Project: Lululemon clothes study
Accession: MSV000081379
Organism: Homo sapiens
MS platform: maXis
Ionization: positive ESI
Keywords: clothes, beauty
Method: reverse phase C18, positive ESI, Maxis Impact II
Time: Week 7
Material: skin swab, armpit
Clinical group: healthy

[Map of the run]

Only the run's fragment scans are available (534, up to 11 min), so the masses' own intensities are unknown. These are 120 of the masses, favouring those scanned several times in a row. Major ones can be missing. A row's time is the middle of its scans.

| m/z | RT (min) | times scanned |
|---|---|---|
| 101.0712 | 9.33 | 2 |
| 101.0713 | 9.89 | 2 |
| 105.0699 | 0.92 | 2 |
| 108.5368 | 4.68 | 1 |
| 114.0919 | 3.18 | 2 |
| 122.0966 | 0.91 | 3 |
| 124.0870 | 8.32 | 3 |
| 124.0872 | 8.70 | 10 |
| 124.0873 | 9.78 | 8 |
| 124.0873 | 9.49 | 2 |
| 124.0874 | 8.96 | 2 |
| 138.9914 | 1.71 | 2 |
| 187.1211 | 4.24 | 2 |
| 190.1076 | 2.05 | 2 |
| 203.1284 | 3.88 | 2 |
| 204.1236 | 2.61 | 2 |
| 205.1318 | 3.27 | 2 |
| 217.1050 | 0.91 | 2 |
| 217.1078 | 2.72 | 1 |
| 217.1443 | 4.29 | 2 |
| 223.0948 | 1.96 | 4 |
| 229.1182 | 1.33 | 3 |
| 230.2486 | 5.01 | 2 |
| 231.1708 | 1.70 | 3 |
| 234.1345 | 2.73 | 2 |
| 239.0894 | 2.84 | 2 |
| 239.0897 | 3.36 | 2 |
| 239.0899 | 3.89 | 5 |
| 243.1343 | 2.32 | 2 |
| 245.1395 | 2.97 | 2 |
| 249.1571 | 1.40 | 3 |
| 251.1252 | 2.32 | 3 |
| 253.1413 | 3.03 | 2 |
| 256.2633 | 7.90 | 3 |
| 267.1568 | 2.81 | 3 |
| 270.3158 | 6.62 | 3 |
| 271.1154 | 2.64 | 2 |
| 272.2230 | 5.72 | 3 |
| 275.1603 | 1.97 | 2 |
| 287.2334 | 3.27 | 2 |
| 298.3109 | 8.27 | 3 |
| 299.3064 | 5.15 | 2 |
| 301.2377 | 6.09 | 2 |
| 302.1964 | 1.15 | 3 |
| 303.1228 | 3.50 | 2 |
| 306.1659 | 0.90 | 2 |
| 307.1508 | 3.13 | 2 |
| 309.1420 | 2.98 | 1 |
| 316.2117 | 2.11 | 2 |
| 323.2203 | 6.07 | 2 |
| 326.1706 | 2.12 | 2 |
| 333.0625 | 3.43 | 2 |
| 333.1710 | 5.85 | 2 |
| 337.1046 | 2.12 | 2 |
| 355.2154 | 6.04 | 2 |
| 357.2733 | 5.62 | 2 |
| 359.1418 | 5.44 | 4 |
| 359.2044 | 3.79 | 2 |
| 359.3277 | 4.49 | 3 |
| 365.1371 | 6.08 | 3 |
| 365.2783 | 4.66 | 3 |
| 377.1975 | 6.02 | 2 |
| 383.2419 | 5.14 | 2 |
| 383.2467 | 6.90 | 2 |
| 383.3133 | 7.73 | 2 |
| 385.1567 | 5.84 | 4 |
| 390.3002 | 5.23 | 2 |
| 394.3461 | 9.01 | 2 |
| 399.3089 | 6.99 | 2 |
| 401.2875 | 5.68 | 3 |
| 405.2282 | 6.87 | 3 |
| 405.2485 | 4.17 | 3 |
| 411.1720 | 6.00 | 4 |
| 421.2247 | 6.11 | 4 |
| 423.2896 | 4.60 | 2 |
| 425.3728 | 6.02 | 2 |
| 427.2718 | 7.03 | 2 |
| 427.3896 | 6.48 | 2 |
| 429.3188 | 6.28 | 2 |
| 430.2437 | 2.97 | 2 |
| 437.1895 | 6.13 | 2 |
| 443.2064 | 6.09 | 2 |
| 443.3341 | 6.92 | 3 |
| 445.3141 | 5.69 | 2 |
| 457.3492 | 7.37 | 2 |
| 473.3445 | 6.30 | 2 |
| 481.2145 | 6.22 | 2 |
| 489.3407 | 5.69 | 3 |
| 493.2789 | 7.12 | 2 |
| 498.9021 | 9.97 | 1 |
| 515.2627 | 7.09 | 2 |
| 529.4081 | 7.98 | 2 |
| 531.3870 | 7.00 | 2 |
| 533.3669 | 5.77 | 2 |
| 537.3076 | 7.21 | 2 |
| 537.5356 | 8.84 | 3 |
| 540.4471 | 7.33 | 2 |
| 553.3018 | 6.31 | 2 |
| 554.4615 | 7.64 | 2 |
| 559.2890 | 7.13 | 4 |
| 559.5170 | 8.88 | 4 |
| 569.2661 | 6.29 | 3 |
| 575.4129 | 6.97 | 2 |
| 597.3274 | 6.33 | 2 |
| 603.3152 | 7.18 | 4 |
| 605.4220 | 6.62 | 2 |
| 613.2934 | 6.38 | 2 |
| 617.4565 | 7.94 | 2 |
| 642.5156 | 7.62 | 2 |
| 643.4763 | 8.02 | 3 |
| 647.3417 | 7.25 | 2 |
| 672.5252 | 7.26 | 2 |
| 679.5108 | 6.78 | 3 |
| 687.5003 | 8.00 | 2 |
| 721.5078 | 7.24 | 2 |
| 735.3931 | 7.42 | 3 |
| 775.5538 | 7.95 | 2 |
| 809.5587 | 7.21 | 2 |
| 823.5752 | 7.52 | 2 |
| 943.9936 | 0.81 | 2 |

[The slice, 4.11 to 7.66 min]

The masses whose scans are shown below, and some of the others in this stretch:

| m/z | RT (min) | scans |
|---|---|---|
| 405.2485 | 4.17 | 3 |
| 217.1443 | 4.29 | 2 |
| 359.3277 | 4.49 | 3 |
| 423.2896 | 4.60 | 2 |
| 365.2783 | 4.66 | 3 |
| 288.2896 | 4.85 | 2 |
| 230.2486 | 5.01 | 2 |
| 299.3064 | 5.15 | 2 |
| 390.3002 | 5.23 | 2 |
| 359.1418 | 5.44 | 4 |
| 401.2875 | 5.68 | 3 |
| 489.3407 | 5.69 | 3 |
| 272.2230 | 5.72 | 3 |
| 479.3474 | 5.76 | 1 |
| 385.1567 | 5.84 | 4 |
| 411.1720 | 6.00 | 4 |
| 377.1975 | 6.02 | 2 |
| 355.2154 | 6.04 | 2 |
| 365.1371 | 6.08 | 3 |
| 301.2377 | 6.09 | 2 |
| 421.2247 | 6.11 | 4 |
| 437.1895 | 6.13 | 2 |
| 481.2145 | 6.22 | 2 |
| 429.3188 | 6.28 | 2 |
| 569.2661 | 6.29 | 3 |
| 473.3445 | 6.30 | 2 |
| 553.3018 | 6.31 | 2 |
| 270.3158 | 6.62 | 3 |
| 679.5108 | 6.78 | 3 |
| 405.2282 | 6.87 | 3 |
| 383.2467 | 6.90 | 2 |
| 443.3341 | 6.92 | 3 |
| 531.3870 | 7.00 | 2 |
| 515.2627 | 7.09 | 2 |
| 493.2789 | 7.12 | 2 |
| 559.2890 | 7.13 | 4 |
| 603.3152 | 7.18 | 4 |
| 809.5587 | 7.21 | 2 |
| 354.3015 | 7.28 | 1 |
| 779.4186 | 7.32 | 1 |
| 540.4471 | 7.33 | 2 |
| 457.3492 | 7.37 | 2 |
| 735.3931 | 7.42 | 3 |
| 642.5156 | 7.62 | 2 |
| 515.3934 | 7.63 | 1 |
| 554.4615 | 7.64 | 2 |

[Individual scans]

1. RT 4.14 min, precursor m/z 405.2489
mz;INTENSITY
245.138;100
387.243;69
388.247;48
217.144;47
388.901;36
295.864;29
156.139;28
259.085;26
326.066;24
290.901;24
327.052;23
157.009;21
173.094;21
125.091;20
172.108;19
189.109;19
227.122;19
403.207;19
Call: The ion is C20H37O8+. This scan alone may not settle the call.

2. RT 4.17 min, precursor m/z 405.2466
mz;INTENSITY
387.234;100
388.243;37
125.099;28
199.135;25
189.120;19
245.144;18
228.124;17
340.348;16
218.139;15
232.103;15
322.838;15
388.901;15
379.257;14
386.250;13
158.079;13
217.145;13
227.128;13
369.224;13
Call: The ion is C20H37O8+. This scan alone may not settle the call. Some main peaks are unassigned, so the spectrum may be mixed.

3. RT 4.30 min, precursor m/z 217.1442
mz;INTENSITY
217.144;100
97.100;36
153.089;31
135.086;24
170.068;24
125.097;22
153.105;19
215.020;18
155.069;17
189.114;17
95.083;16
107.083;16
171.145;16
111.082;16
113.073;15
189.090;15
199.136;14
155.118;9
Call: Ion formula probably C11H21O4+.

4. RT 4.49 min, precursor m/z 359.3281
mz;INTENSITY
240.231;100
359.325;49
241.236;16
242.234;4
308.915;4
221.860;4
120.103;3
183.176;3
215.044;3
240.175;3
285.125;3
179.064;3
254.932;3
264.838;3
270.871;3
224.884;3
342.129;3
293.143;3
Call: Candidate ion formulas, none certain: C20H43N2O3+ 0.12.

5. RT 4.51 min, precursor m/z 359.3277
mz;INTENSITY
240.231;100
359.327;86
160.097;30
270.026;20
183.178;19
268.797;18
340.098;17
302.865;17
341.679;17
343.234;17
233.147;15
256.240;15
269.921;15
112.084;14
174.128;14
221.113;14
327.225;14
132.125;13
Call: The ion is C20H43N2O3+. This scan alone may not settle the call.

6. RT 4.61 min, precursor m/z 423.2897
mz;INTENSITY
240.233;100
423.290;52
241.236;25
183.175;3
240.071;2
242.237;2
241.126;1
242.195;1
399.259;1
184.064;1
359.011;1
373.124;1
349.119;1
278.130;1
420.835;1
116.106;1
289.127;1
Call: Likely CCCCCCCCCCCC(=O)NCCC[N+](C)(C)CC(O)CS(=O)(=O)[O-] or a close isomer (C20H42N2O5S, [M+H]+). Confidence 0.77. Likely class: Fatty Acyls.
Assigned peaks:
240.233 C15H30NO+ (C5H13NO4S lost)
423.290 C20H43N2O5S+ precursor

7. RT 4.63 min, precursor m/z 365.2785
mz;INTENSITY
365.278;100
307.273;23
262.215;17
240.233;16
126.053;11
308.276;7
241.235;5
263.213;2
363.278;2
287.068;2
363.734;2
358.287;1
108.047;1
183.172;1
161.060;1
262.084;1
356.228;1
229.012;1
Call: Likely Lauramidopropyl betaine, CCCCCCCCCCCC(=O)NCCC[N+](C)(C)CC(=O)[O-] or a close isomer (C19H38N2O3, [M+Na]+). Confidence 0.88. Likely class: Carboxylic acids and derivatives.
Assigned peaks:
126.053 C4H9NNaO2+
240.233 C15H30NO+ (C4H8NNaO2 lost)
263.213 C16H27N2O+
365.278 C19H38N2NaO3+ precursor

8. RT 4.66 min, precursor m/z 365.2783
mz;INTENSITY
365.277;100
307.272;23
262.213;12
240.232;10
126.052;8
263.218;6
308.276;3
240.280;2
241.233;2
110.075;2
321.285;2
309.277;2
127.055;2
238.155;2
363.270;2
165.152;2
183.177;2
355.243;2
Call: Lauramidopropyl betaine, CCCCCCCCCCCC(=O)NCCC[N+](C)(C)CC(=O)[O-] or a close isomer (C19H38N2O3, [M+Na]+). Confidence 0.92. Likely class: Carboxylic acids and derivatives.
Assigned peaks:
126.052 C4H9NNaO2+
240.232 C15H30NO+ (C4H8NNaO2 lost)
262.213 C15H29NNaO+ (C4H9NO2 lost)
321.285 C18H38N2NaO+ (CO2 lost)
365.277 C19H38N2NaO3+ precursor

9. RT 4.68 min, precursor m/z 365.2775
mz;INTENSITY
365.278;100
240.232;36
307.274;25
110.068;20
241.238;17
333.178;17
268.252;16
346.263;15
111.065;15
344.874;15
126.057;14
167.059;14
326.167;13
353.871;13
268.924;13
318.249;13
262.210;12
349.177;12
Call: Likely Lauramidopropyl betaine, CCCCCCCCCCCC(=O)NCCC[N+](C)(C)CC(=O)[O-] or a close isomer (C19H38N2O3, [M+Na]+).

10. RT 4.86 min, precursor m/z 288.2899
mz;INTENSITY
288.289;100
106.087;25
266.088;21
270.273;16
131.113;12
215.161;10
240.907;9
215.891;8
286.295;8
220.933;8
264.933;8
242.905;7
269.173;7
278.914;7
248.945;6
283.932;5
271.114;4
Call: Ion formula probably C17H38NO2+.

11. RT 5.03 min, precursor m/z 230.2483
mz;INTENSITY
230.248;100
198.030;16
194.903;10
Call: Ion formula probably C14H32NO+. This scan alone may not settle the call.

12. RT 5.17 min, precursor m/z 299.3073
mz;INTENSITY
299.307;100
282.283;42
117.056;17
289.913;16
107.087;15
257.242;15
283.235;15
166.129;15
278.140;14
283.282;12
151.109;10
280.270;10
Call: Ion formula probably C18H39N2O+. This scan alone may not settle the call.

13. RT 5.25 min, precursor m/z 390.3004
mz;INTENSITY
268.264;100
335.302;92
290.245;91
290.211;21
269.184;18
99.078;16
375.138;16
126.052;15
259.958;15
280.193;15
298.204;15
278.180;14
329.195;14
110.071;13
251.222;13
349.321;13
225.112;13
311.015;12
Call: Ion formula probably C24H40NO3+. Some main peaks are unassigned, so the spectrum may be mixed.

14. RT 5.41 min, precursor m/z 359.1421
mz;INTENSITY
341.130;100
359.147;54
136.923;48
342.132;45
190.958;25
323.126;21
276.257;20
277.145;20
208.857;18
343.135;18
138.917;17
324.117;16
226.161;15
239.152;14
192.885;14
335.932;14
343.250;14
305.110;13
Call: Neutral losses: H2O to 341.130, 3 H2O to 305.110.

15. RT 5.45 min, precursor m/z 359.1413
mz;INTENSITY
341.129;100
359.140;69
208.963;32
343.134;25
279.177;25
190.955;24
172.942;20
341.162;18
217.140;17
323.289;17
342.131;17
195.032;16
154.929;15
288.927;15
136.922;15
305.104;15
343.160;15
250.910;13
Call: Neutral losses: H2O to 341.129, HPO3 to 279.177.

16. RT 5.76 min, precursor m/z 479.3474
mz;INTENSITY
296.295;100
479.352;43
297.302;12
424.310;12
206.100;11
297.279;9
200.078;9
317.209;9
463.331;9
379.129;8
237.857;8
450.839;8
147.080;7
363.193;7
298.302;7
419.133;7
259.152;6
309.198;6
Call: Candidate ion formulas, none certain: C27H47N2O5+ 0.09.

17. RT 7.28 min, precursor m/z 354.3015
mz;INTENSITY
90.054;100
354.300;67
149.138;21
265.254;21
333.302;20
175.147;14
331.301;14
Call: C21H40NO3+; most likely C21H39NO3 as [M+H]+. No structure assigned. Confidence 0.94. Likely class: Carboxylic acids and derivatives.
Assigned peaks:
90.054 C3H8NO2+
175.147 C13H19+
265.254 C18H33O+ (C3H7NO2 lost)
354.300 C21H40NO3+ precursor

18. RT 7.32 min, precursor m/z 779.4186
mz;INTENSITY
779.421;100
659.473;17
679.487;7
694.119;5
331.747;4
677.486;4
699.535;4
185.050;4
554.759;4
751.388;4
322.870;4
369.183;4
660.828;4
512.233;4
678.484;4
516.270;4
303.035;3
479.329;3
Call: Neutral losses: C2H4 to 751.388.

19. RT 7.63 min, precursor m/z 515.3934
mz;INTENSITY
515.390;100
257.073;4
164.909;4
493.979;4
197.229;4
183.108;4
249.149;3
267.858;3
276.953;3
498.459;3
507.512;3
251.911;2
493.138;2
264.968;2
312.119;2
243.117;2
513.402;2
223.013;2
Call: The ion is C27H56NaO7+. This ion alone may not settle the call.

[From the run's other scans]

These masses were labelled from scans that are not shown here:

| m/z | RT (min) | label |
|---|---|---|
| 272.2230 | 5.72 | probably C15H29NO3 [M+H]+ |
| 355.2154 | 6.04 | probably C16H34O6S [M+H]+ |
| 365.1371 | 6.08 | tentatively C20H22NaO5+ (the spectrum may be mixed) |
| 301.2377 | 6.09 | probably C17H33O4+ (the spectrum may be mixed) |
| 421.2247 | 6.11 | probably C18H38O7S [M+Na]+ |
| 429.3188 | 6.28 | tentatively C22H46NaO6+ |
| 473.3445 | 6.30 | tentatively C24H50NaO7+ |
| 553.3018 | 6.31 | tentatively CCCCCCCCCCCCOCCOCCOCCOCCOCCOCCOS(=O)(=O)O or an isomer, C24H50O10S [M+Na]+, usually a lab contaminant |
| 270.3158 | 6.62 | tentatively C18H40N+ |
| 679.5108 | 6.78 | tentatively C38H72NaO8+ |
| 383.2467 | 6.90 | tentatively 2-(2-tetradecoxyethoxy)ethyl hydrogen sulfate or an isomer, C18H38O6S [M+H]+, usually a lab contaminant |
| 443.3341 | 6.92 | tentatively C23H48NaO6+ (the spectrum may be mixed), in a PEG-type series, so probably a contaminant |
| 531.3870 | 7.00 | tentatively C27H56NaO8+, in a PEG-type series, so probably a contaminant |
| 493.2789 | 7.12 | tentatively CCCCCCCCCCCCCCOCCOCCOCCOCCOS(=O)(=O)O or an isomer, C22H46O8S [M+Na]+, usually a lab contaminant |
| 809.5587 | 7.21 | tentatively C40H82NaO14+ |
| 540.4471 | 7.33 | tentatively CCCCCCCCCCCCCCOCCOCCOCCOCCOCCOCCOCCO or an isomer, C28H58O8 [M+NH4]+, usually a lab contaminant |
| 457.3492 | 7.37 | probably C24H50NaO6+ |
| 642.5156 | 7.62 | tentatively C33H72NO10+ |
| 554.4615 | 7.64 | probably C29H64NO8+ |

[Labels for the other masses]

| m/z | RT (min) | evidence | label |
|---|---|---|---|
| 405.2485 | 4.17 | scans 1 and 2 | probably C20H37O8+ |
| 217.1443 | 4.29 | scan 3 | tentatively C11H21O4+ |
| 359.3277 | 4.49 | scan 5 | probably C20H43N2O3+ |
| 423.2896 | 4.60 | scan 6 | likely CCCCCCCCCCCC(=O)NCCC[N+](C)(C)CC(O)CS(=O)(=O)[O-] or an isomer, C20H42N2O5S [M+H]+, usually a lab contaminant |
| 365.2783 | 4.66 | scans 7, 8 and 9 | likely Lauramidopropyl betaine or an isomer, C19H38N2O3 [M+Na]+, usually a lab contaminant |
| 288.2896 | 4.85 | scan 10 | tentatively C17H38NO2+ |
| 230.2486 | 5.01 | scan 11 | tentatively C14H32NO+ |
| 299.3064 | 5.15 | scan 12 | tentatively C18H39N2O+ |
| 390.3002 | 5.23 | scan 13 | tentatively C24H40NO3+ (the spectrum may be mixed) |
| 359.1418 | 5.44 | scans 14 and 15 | unassigned |
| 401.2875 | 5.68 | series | likely an ethoxylated polymer, in a series 44.026 Da apart in neutral mass |
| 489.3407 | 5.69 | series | likely an ethoxylated polymer, in a series 44.026 Da apart in neutral mass |
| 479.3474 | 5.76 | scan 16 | unassigned |
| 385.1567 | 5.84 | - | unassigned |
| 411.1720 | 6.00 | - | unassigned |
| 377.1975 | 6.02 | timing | probably [M+Na]+ of the molecule that gives 355.2154 (C16H34O6S) |
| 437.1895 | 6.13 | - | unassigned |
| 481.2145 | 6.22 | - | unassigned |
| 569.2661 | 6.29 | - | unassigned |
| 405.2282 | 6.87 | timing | probably [M+Na]+ of the molecule that gives 383.2467 (C18H38O6S), usually a lab contaminant |
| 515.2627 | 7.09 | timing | probably [M+2Na-H]+ of the molecule that gives 493.2789 (tentatively CCCCCCCCCCCCCCOCCOCCOCCOCCOS(=O)(=O)O or an isomer), usually a lab contaminant |
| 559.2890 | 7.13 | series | likely an ethoxylated polymer, in a series 44.026 Da apart in neutral mass |
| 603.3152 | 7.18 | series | likely an ethoxylated polymer, in a series 44.026 Da apart in neutral mass |
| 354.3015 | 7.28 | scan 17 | probably C21H39NO3 [M+H]+ |
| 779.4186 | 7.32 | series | likely an ethoxylated polymer, in a series 44.026 Da apart in neutral mass |
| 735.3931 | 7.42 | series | likely an ethoxylated polymer, in a series 44.026 Da apart in neutral mass |
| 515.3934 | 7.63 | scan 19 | probably C27H56NaO7+ |

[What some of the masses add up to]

- At 6.04 min, 2 masses probably come from one molecule, C16H34O6S: 355.2154 [M+H]+ and 377.1975 [M+Na]+.
- At 6.90 min, 2 masses probably come from one molecule, tentatively 2-(2-tetradecoxyethoxy)ethyl hydrogen sulfate or an isomer (C18H38O6S), usually a lab contaminant: 383.2467 [M+H]+ and 405.2282 [M+Na]+.
- At 7.12 min, 2 masses probably come from one molecule, tentatively CCCCCCCCCCCCCCOCCOCCOCCOCCOS(=O)(=O)O or an isomer (C22H46O8S), usually a lab contaminant: 493.2789 [M+Na]+ and 515.2627 [M+2Na-H]+.